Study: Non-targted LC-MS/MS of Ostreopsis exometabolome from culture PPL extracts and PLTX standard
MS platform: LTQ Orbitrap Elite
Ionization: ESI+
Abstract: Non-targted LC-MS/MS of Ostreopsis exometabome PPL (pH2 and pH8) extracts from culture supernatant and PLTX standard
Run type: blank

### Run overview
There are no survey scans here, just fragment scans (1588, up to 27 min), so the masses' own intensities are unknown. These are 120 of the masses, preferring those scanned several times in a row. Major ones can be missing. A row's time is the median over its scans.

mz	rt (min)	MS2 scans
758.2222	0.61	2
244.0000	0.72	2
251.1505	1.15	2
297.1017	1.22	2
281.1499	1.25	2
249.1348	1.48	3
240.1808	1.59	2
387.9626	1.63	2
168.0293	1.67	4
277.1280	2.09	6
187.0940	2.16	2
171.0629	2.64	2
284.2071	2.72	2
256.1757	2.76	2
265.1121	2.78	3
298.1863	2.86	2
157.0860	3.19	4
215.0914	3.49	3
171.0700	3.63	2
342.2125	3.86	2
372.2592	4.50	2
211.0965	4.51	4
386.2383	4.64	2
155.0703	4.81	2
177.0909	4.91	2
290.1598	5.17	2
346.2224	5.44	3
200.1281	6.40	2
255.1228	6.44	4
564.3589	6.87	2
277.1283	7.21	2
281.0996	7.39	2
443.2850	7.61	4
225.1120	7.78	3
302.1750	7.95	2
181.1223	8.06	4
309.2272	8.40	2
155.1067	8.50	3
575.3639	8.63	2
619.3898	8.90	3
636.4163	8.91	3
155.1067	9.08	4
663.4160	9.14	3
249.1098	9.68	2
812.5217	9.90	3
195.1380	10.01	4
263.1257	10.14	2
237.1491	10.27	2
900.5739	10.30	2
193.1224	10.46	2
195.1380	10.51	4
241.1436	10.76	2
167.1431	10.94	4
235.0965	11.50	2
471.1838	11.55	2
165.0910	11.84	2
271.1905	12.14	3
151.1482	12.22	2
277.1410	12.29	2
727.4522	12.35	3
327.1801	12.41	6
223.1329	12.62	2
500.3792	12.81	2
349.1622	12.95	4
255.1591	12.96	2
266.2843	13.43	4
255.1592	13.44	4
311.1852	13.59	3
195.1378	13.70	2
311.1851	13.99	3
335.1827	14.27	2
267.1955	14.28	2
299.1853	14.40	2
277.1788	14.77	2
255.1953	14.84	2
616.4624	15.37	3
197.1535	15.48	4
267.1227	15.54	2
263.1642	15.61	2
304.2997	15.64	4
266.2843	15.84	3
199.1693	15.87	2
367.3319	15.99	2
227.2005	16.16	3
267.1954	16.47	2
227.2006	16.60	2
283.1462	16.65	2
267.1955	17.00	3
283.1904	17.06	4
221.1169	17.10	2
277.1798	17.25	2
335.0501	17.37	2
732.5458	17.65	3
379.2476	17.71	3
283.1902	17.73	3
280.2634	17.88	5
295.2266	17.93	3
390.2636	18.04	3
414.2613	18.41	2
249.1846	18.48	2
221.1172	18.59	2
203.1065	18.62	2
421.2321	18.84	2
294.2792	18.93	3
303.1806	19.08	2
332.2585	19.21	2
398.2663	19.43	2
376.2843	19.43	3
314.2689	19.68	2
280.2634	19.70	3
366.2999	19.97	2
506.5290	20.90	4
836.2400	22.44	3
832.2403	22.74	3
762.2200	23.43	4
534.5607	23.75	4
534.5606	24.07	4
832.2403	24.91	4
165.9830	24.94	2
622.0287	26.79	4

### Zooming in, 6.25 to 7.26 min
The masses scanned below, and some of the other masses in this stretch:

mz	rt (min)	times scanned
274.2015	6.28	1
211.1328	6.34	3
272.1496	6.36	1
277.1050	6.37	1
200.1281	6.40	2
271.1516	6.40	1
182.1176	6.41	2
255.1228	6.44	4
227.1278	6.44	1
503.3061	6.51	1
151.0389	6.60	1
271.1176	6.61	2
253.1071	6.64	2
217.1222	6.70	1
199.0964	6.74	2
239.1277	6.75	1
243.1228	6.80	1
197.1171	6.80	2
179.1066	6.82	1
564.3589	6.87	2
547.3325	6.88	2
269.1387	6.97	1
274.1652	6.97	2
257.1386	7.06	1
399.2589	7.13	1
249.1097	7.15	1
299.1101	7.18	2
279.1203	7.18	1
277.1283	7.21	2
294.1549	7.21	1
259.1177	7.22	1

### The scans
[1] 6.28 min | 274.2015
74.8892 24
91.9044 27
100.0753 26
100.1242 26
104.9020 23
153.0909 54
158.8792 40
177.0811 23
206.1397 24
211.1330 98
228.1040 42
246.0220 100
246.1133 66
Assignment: Fragments with one fitting formula: 100.0753 C5H10NO+. No formula scored well. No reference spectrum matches.

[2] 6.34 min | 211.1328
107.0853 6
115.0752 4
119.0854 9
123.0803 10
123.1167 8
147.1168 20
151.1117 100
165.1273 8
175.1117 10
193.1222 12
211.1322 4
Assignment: Ion formula C12H19O3+; adduct and structure open. Estimated probability 1.00.
Peak assignments:
  107.0853 C8H11+
  115.0752 C6H11O2+ loss of C6H8O
  119.0854 C9H11+ loss of C3H8O3
  123.0803 C8H11O+ loss of C4H8O2
  123.1167 C9H15+ loss of C3H4O3
  147.1168 C11H15+ loss of CH2O2 + H2O
  151.1117 C10H15O+ loss of C2H4O2
  165.1273 C11H17O+ loss of CH2O2
  175.1117 C12H15O+ loss of 2 H2O
  193.1222 C12H17O2+ loss of H2O
  211.1322 C12H19O3+ precursor

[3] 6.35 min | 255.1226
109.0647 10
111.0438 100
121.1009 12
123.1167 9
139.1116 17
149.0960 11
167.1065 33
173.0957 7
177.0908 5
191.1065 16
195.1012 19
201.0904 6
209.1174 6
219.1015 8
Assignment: C13H19O5+; most likely C13H18O5 as [M+H]+. No structure assigned. Estimated probability 0.91.
Peak assignments:
  109.0647 C7H9O+
  111.0438 C6H7O2+
  121.1009 C9H13+
  123.1167 C9H15+
  139.1116 C9H15O+
  149.0960 C10H13O+
  167.1065 C10H15O2+ loss of C3H4O3
  173.0957 C12H13O+
  177.0908 C11H13O2+ loss of C2H6O3
  191.1065 C12H15O2+ loss of CH2O2 + H2O
  195.1012 C11H15O3+ loss of C2H4O2
  201.0904 C13H13O2+ loss of 3 H2O
  209.1174 C12H17O3+ loss of CH2O2
  219.1015 C13H15O3+ loss of 2 H2O
Structure candidates for C13H18O5 [M+H]+, most likely first:
  CC(=O)C(CC(=O)O)C1=C(O)CC(C)(C)CC1=O: 13%
  something else: 87%

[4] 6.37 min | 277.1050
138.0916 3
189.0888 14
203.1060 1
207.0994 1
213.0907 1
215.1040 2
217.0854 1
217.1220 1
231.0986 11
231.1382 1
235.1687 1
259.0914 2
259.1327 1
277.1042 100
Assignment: Appears at about the same time as scan 3, and the two masses fit one molecule, C13H18O5, as [M+H]+ there and [M+Na]+ here. The ion is then C13H18NaO5+.
Peak assignments:
  189.0888 C10H14NaO2+ loss of C3H4O3
  203.1060 C13H15O2+
  207.0994 C10H16NaO3+ loss of C3H2O2
  215.1040 C12H16NaO2+ loss of CH2O3
  217.0854 C13H13O3+
  231.0986 C12H16NaO3+ loss of CH2O2
  277.1042 C13H18NaO5+ precursor

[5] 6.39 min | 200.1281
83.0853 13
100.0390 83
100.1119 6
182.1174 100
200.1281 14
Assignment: Likely 4-(cyclohexylamino)-4-oxobutanoic acid, O=C(O)CCC(=O)NC1CCCCC1 (C10H17NO3, [M+H]+). Estimated probability 0.72. Likely class: Fatty Acyls.
Peak assignments:
  83.0853 C6H11+ (*C1CCCCC1)
  100.0390 C4H6NO2+
  100.1119 C6H14N+ (*NC1CCCCC1)
  182.1174 C10H16NO2+ loss of H2O
  200.1281 C10H18NO3+ precursor
Structure candidates for C10H17NO3 [M+H]+, most likely first:
  4-(cyclohexylamino)-4-oxobutanoic acid, O=C(O)CCC(=O)NC1CCCCC1: 72%
  something else: 28%

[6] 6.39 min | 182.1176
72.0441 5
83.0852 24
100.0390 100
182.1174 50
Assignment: Elutes with scan 5, and the two masses fit one molecule, C10H17NO3, as [M+H]+ there and [M+H-H2O]+ here. The ion is then C10H16NO2+.
Peak assignments:
  72.0441 C3H6NO+
  83.0852 C6H11+ loss of C4H5NO2
  100.0390 C4H6NO2+ loss of C6H10
  182.1174 C10H16NO2+ precursor
Structure candidates for C10H15NO2 [M+H]+, most likely first:
  O=CC=CC(=O)NC1CCCCC1 (in silico): 14%
  something else: 86%

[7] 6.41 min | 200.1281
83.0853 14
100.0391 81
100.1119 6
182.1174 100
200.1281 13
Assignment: Likely 4-(cyclohexylamino)-4-oxobutanoic acid, O=C(O)CCC(=O)NC1CCCCC1 (C10H17NO3, [M+H]+). Estimated probability 0.72. Likely class: Fatty Acyls.
Peak assignments:
  83.0853 C6H11+ (*C1CCCCC1)
  100.0391 C4H6NO2+
  100.1119 C6H14N+ (*NC1CCCCC1)
  182.1174 C10H16NO2+ loss of H2O
  200.1281 C10H18NO3+ precursor
Structure candidates for C10H17NO3 [M+H]+, most likely first:
  4-(cyclohexylamino)-4-oxobutanoic acid, O=C(O)CCC(=O)NC1CCCCC1: 72%
  something else: 28%

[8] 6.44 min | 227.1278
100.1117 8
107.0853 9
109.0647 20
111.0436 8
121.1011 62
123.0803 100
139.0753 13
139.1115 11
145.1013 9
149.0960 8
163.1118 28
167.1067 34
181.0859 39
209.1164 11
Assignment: C12H19O4+; most likely C12H18O4 as [M+H]+. No structure assigned. Estimated probability 0.82.
Peak assignments:
  107.0853 C8H11+
  109.0647 C7H9O+
  111.0436 C6H7O2+
  121.1011 C9H13+
  123.0803 C8H11O+
  139.0753 C8H11O2+ loss of C4H8O2
  139.1115 C9H15O+ loss of C3H4O3
  145.1013 C11H13+
  149.0960 C10H13O+ loss of C2H6O3
  163.1118 C11H15O+ loss of CH2O2 + H2O
  167.1067 C10H15O2+ loss of C2H4O2
  181.0859 C10H13O3+ loss of C2H6O
  209.1164 C12H17O3+ loss of H2O

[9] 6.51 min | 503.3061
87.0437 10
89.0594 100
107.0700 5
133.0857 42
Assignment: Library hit: undecaethylene glycol; C22H46O12; [M+H]+; OCCOCCOCCOCCOCCOCCOCCOCCOCCOCCOCCO. Belongs to Organic oxygen compounds > Organooxygen compounds.
Peak assignments:
  87.0437 C4H7O2+
  89.0594 C4H9O2+ (*CCOCCO)
  107.0700 C4H11O3+ (*OCCOCCO)
  133.0857 C6H13O3+ (*CCOCCOCCO)

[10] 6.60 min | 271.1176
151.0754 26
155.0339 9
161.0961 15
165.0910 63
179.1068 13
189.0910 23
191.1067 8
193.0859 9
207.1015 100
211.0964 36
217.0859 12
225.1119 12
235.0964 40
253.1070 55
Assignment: C13H19O6+; most likely C13H18O6 as [M+H]+. No structure assigned. Estimated probability 0.95.
Peak assignments:
  151.0754 C9H11O2+
  155.0339 C7H7O4+
  161.0961 C11H13O+
  165.0910 C10H13O2+
  179.1068 C11H15O2+ loss of C2H4O4
  189.0910 C12H13O2+
  191.1067 C12H15O2+ loss of CH4O4
  193.0859 C11H13O3+ loss of C2H6O3
  207.1015 C12H15O3+ loss of CH2O2 + H2O
  211.0964 C11H15O4+ loss of C2H4O2
  217.0859 C13H13O3+ loss of 3 H2O
  225.1119 C12H17O4+ loss of CH2O2
  235.0964 C13H15O4+ loss of 2 H2O
  253.1070 C13H17O5+ loss of H2O

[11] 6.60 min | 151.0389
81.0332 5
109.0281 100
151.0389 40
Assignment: Ion formula C8H7O3+; adduct and structure open. Estimated probability 0.98.
Peak assignments:
  81.0332 C5H5O+ loss of C3H2O2
  109.0281 C6H5O2+ loss of C2H2O
  151.0389 C8H7O3+ precursor
Structure candidates for C8H6O3 [M+H]+, most likely first:
  6-oxohexa-2,4-diynyl acetate, CC(=O)OCC#CC#CC=O: 14%
  5H-cyclopenta[b]pyran-2,4-dione, O=C1CC(=O)C2=C(C=CC2)O1: 11%
  7-oxabicyclo[2.2.1]hepta-1,3,5-trien-2-yl acetate, CC(=O)Oc1cc2ccc1o2: 3%
  something else: 72%

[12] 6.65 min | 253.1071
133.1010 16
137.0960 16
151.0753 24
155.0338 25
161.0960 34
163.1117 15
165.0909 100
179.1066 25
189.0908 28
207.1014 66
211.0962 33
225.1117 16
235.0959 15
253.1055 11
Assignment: Comes out with scan 10, and together they fit one molecule, C13H18O6, as [M+H]+ there and [M+H-H2O]+ here. That would make the ion C13H17O5+.
Peak assignments:
  133.1010 C10H13+
  137.0960 C9H13O+
  151.0753 C9H11O2+
  155.0338 C7H7O4+ loss of C6H10O
  161.0960 C11H13O+ loss of C2H4O4
  163.1117 C11H15O+ loss of C2H2O4
  165.0909 C10H13O2+ loss of C3H4O3
  179.1066 C11H15O2+ loss of C2H2O3
  189.0908 C12H13O2+ loss of CH2O2 + H2O
  207.1014 C12H15O3+ loss of CH2O2
  211.0962 C11H15O4+ loss of C2H2O
  225.1117 C12H17O4+ loss of CO
  235.0959 C13H15O4+ loss of H2O
  253.1055 C13H17O5+ precursor

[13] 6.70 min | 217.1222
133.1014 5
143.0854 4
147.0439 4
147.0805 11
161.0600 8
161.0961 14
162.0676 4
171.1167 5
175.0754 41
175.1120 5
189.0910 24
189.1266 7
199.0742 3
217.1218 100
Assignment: Ion formula C14H17O2+; adduct and structure open. Estimated probability 1.00.
Peak assignments:
  133.1014 C10H13+ loss of C4H4O2
  143.0854 C11H11+ loss of C3H6O2
  147.0439 C9H7O2+ loss of C5H10
  147.0805 C10H11O+ loss of C4H6O
  161.0600 C10H9O2+ loss of C4H8
  161.0961 C11H13O+ loss of C3H4O
  171.1167 C13H15+ loss of CH2O2
  175.0754 C11H11O2+ loss of C3H6
  175.1120 C12H15O+ loss of C2H2O
  189.0910 C12H13O2+ loss of C2H4
  189.1266 C13H17O+ loss of CO
  217.1218 C14H17O2+ precursor

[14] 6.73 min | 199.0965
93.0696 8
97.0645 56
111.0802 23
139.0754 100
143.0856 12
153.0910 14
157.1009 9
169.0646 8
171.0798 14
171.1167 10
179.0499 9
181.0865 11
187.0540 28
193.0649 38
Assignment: C10H15O4+; most likely C10H14O4 as [M+H]+. No structure assigned. This scan alone may not settle the call. Estimated probability 0.72.
Peak assignments:
  93.0696 C7H9+
  97.0645 C6H9O+
  111.0802 C7H11O+ loss of C3H4O3
  139.0754 C8H11O2+ loss of C2H4O2
  153.0910 C9H13O2+ loss of CH2O2

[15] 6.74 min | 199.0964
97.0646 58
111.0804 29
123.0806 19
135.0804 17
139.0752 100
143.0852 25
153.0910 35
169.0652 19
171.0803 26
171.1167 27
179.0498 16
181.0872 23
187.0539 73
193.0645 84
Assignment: C10H15O4+; most likely C10H14O4 as [M+H]+. No structure assigned.

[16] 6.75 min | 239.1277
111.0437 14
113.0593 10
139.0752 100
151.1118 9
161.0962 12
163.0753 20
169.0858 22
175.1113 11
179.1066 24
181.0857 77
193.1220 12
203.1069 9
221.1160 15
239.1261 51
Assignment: C13H19O4+; most likely C13H18O4 as [M+H]+. No structure assigned. Estimated probability 0.82.
Peak assignments:
  111.0437 C6H7O2+
  113.0593 C6H9O2+
  139.0752 C8H11O2+
  151.1118 C10H15O+ loss of C3H4O3
  161.0962 C11H13O+ loss of C2H6O3
  163.0753 C10H11O2+ loss of C3H8O2
  169.0858 C9H13O3+ loss of C4H6O
  175.1113 C12H15O+ loss of CH2O2 + H2O
  179.1066 C11H15O2+ loss of C2H4O2
  181.0857 C10H13O3+ loss of C3H6O
  193.1220 C12H17O2+ loss of CH2O2
  203.1069 C13H15O2+ loss of 2 H2O
  221.1160 C13H17O3+ loss of H2O
  239.1261 C13H19O4+ precursor

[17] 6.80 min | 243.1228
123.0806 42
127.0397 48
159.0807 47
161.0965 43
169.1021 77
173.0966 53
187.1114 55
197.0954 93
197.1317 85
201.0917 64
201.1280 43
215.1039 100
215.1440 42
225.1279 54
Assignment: Fragments with one fitting formula: 123.0806 C8H11O+. No formula scored well. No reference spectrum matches.

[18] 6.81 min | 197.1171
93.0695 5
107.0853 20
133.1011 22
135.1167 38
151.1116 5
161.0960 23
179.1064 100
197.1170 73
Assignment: Neutral formula C11H16O3 ([M+H]+); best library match Loliolide, SMILES CC1(C)CC(O)CC2(C)OC(=O)C=C12. Belongs to Benzofurans.
Peak assignments:
  93.0695 C7H9+
  107.0853 C8H11+ loss of C3H6O3
  133.1011 C10H13+ loss of CH2O2 + H2O
  135.1167 C10H15+ loss of CH2O3
  151.1116 C10H15O+ loss of CH2O2
  161.0960 C11H13O+ loss of 2 H2O
  179.1064 C11H15O2+ loss of H2O
  197.1170 C11H17O3+ precursor

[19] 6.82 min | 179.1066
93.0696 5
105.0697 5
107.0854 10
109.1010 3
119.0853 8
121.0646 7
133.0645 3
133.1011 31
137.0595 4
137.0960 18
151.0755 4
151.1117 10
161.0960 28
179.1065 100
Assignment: Ion formula C11H15O2+; adduct and structure open. Estimated probability 1.00.
Peak assignments:
  93.0696 C7H9+ loss of C4H6O2
  105.0697 C8H9+ loss of C3H6O2
  107.0854 C8H11+ loss of C3H4O2
  109.1010 C8H13+ loss of C3H2O2
  119.0853 C9H11+ loss of C2H4O2
  121.0646 C8H9O+ loss of C3H6O
  133.0645 C9H9O+ loss of C2H6O
  133.1011 C10H13+ loss of CH2O2
  137.0595 C8H9O2+ loss of C3H6
  137.0960 C9H13O+ loss of C2H2O
  151.0755 C9H11O2+ loss of C2H4
  151.1117 C10H15O+ loss of CO
  161.0960 C11H13O+ loss of H2O
  179.1065 C11H15O2+ precursor

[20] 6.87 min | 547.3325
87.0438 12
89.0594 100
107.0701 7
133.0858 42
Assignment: Likely dodecaethylene glycol, OCCOCCOCCOCCOCCOCCOCCOCCOCCOCCOCCOCCO (C24H50O13, [M+H]+). Estimated probability 0.84. Likely class: Organooxygen compounds.
Peak assignments:
  87.0438 C4H7O2+
  89.0594 C4H9O2+ (*CCOCCO)
  107.0701 C4H11O3+ (*OCCOCCO)
  133.0858 C6H13O3+ (*CCOCCOCCO)
Structure candidates for C24H50O13 [M+H]+, most likely first:
  dodecaethylene glycol, OCCOCCOCCOCCOCCOCCOCCOCCOCCOCCOCCOCCO: 84%
  something else: 16%

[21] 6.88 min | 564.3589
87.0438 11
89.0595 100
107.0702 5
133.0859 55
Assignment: Elutes with scan 20, and together they fit one molecule, C24H50O13, as [M+H]+ there and [M+NH4]+ here. Best structure, with high confidence: dodecaethylene glycol, OCCOCCOCCOCCOCCOCCOCCOCCOCCOCCOCCOCCO (C24H50O13, [M+NH4]+). Estimated probability 0.97. Likely class: Organooxygen compounds.
Peak assignments:
  87.0438 C4H7O2+
  89.0595 C4H9O2+ (*CCOCCO)
  107.0702 C4H11O3+ (*OCCOCCO)
  133.0859 C6H13O3+ (*CCOCCOCCO)
Structure candidates for C24H50O13 [M+NH4]+, most likely first:
  dodecaethylene glycol, OCCOCCOCCOCCOCCOCCOCCOCCOCCOCCOCCOCCO: 97%
  something else: 3%

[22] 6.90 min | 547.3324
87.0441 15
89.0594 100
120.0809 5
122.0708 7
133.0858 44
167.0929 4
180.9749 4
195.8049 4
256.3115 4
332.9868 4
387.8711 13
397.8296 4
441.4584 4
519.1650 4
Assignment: [M+H]+ of C24H50O13; best candidate, uncertain: dodecaethylene glycol, OCCOCCOCCOCCOCCOCCOCCOCCOCCOCCOCCOCCO. This ion alone may not settle the call. Estimated probability 0.56.
Peak assignments:
  87.0441 C4H7O2+
  89.0594 C4H9O2+
  133.0858 C6H13O3+

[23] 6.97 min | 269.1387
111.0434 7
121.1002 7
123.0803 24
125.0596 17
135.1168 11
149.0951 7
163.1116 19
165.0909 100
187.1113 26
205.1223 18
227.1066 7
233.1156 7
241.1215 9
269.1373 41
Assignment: Ion formula C14H21O5+; adduct and structure open. Estimated probability 1.00.
Peak assignments:
  111.0434 C6H7O2+
  121.1002 C9H13+
  123.0803 C8H11O+
  125.0596 C7H9O2+
  135.1168 C10H15+
  149.0951 C10H13O+
  163.1116 C11H15O+
  165.0909 C10H13O2+
  187.1113 C13H15O+
  205.1223 C13H17O2+ loss of CH2O2 + H2O
  269.1373 C14H21O5+ precursor

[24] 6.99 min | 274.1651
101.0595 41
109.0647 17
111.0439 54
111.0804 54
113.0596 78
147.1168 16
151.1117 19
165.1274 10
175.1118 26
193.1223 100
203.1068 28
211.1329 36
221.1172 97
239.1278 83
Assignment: Ion formula C13H24NO5+; adduct and structure open. Estimated probability 1.00.
Peak assignments:
  101.0595 C5H9O2+
  109.0647 C7H9O+
  111.0439 C6H7O2+
  111.0804 C7H11O+
  113.0596 C6H9O2+
  147.1168 C11H15+
  151.1117 C10H15O+
  165.1274 C11H17O+
  175.1118 C12H15O+
  193.1223 C12H17O2+
  203.1068 C13H15O2+
  211.1329 C12H19O3+ loss of CH5NO2
  221.1172 C13H17O3+ loss of 2 H2O + NH3
  239.1278 C13H19O4+ loss of H2O + NH3

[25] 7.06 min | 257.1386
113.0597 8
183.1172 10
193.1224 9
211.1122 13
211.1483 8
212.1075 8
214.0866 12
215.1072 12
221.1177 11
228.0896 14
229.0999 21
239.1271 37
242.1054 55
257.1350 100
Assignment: Neutral losses: H2O to 239.1271, 2 H2O to 221.1177, CH2O2 + H2O to 193.1224. Fragments with one fitting formula: 113.0597 C6H9O2+. No formula scored well. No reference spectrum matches.

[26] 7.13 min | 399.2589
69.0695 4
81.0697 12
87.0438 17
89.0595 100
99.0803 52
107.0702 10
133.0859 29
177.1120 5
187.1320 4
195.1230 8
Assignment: C18H39O9+; most likely C18H38O9 as [M+H]+. No structure assigned. Estimated probability 0.97. Likely class: Organooxygen compounds.
Peak assignments:
  69.0695 C5H9+
  81.0697 C6H9+
  87.0438 C4H7O2+
  89.0595 C4H9O2+
  99.0803 C6H11O+
  107.0702 C4H11O3+
  133.0859 C6H13O3+
  177.1120 C8H17O4+
  187.1320 C10H19O3+
  195.1230 C8H19O5+
Structure candidates for C18H38O9 [M+H]+, most likely first:
  CCC(CO)(COCCOCCOCCO)COCCOCCOCCO (in silico): 8%
  CCC(COCCOCCO)(COCCOCCO)COCCOCCO: 5%
  something else: 87%

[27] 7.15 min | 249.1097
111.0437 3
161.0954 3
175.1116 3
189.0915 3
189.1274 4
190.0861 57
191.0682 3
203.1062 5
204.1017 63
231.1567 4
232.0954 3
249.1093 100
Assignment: Ion formula C12H18NaO4+; adduct and structure open. This ion alone may not settle the call. Some main peaks are unassigned, so the spectrum may be mixed.

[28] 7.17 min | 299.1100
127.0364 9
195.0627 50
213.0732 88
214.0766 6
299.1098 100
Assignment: Likely 3R-[3R-(3R-Hydroxybutyryloxy)-butyryloxy)buteric acid, CC(O)CC(=O)OC(C)CC(=O)OC(C)CC(=O)O (C12H20O7, [M+Na]+). Estimated probability 0.71.
Peak assignments:
  127.0364 C4H8NaO3+
  195.0627 C8H12NaO4+
  213.0732 C8H14NaO5+ loss of C4H6O2
  299.1098 C12H20NaO7+ precursor
Structure candidates for C12H20O7 [M+Na]+, most likely first:
  3R-[3R-(3R-Hydroxybutyryloxy)-butyryloxy)buteric acid, CC(O)CC(=O)OC(C)CC(=O)OC(C)CC(=O)O: 71%
  something else: 29%

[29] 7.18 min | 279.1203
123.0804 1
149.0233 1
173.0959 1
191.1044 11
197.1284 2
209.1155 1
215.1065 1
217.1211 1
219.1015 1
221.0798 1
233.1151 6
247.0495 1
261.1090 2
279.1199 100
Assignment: C13H20NaO5+; most likely C13H20O5 as [M+Na]+. No structure assigned. Estimated probability 0.84.
Peak assignments:
  123.0804 C8H11O+
  149.0233 C8H5O3+
  173.0959 C12H13O+
  191.1044 C10H16NaO2+ loss of C3H4O3
  219.1015 C13H15O3+
  233.1151 C12H18NaO3+ loss of CH2O2
  261.1090 C13H18NaO4+ loss of H2O
  279.1199 C13H20NaO5+ precursor

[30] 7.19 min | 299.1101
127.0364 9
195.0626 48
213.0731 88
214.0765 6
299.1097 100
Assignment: Likely 3R-[3R-(3R-Hydroxybutyryloxy)-butyryloxy)buteric acid, CC(O)CC(=O)OC(C)CC(=O)OC(C)CC(=O)O (C12H20O7, [M+Na]+). Estimated probability 0.71.
Peak assignments:
  127.0364 C4H8NaO3+
  195.0626 C8H12NaO4+
  213.0731 C8H14NaO5+ loss of C4H6O2
  299.1097 C12H20NaO7+ precursor
Structure candidates for C12H20O7 [M+Na]+, most likely first:
  3R-[3R-(3R-Hydroxybutyryloxy)-butyryloxy)buteric acid, CC(O)CC(=O)OC(C)CC(=O)OC(C)CC(=O)O: 71%
  something else: 29%

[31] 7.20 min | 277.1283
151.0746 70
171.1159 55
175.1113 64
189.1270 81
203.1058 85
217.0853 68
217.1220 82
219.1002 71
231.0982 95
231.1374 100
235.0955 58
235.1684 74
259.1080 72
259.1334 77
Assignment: Appears at about the same time as scan 28, and the two masses fit one molecule, C12H20O7, as [M+Na]+ there and [M+H]+ here. The ion is then C12H21O7+.

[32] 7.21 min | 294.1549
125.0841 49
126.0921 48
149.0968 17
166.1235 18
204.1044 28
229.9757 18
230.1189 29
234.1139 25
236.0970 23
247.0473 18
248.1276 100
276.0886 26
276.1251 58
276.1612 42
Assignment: Appears at about the same time as scan 28, and the two masses fit one molecule, C12H20O7, as [M+Na]+ there and [M+NH4]+ here. That would make the ion C12H24NO7+.

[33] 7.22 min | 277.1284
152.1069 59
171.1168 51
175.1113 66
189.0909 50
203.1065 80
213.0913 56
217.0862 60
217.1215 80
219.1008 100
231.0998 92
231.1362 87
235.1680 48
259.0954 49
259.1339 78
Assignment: Elutes with scan 28, and together they fit one molecule, C12H20O7, as [M+Na]+ there and [M+H]+ here. That would make the ion C12H21O7+.

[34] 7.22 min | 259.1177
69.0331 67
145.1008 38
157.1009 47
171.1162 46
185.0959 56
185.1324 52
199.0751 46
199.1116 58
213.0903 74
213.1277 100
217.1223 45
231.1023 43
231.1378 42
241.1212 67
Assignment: Fragments with one fitting formula: 69.0331 C4H5O+. No formula scored well. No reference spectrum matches.

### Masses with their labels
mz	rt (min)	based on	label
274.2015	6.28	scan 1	unknown
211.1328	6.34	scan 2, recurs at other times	C12H19O3+ (perhaps background, or a peak's tail)
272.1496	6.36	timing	probably [M+NH4]+ of the molecule that gives 255.1228 (C13H18O5)
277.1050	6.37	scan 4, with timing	probably [M+Na]+ of the molecule that gives 255.1228 (C13H18O5)
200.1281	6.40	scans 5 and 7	likely 4-(cyclohexylamino)-4-oxobutanoic acid, C10H17NO3 [M+H]+
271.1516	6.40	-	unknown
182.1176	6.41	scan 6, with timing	probably [M+H-H2O]+ of the molecule that gives 200.1281 (likely 4-(cyclohexylamino)-4-oxobutanoic acid)
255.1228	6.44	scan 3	probably C13H18O5 [M+H]+
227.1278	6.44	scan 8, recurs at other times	probably C12H18O4 [M+H]+ (perhaps background, or a peak's tail)
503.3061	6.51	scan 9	putatively undecaethylene glycol, C22H46O12 [M+H]+, usually a lab contaminant
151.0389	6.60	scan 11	C8H7O3+
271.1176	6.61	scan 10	probably C13H18O6 [M+H]+
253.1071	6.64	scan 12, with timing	probably [M+H-H2O]+ of the molecule that gives 271.1176 (C13H18O6)
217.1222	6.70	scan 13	C14H17O2+
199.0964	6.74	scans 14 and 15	probably C10H14O4 [M+H]+
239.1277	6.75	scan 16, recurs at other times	probably C13H18O4 [M+H]+ (perhaps background, or a peak's tail)
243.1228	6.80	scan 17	unknown
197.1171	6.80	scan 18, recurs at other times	putatively Loliolide, C11H16O3 [M+H]+ (perhaps background, or a peak's tail)
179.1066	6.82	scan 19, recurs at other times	C11H15O2+ (perhaps background, or a peak's tail)
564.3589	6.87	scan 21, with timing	probably [M+NH4]+ of the molecule that gives 547.3325 (likely dodecaethylene glycol), usually a lab contaminant
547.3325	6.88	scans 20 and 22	likely dodecaethylene glycol, C24H50O13 [M+H]+, usually a lab contaminant
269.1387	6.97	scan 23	C14H21O5+
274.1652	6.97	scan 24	C13H24NO5+
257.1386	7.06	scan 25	unknown
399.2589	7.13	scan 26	probably C18H38O9 [M+H]+, in a PEG-type series, so probably a contaminant
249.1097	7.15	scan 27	probably C12H18NaO4+ (the spectrum may be mixed)
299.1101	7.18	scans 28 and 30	likely 3R-[3R-(3R-Hydroxybutyryloxy)-butyryloxy)buteric acid, C12H20O7 [M+Na]+
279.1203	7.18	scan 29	probably C13H20O5 [M+Na]+
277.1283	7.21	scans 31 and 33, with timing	probably [M+H]+ of the molecule that gives 299.1101 (C12H20O7)
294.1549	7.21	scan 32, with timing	probably [M+NH4]+ of the molecule that gives 299.1101 (C12H20O7)
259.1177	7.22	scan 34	unknown

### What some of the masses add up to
- At 6.40 min, 2 masses probably come from one molecule, likely 4-(cyclohexylamino)-4-oxobutanoic acid (C10H17NO3): 200.1281 [M+H]+ and 182.1176 [M+H-H2O]+.
- At 6.44 min, 3 masses probably come from one molecule, C13H18O5: 255.1228 [M+H]+, 277.1050 [M+Na]+ and 272.1496 [M+NH4]+.
- At 6.61 min, 2 masses probably come from one molecule, C13H18O6: 271.1176 [M+H]+ and 253.1071 [M+H-H2O]+.
- At 6.88 min, 2 masses probably come from one molecule, likely dodecaethylene glycol (C24H50O13), usually a lab contaminant: 547.3325 [M+H]+ and 564.3589 [M+NH4]+.
- At 7.18 min, 3 masses probably come from one molecule, likely 3R-[3R-(3R-Hydroxybutyryloxy)-butyryloxy)buteric acid (C12H20O7): 299.1101 [M+Na]+, 277.1283 [M+H]+ and 294.1549 [M+NH4]+.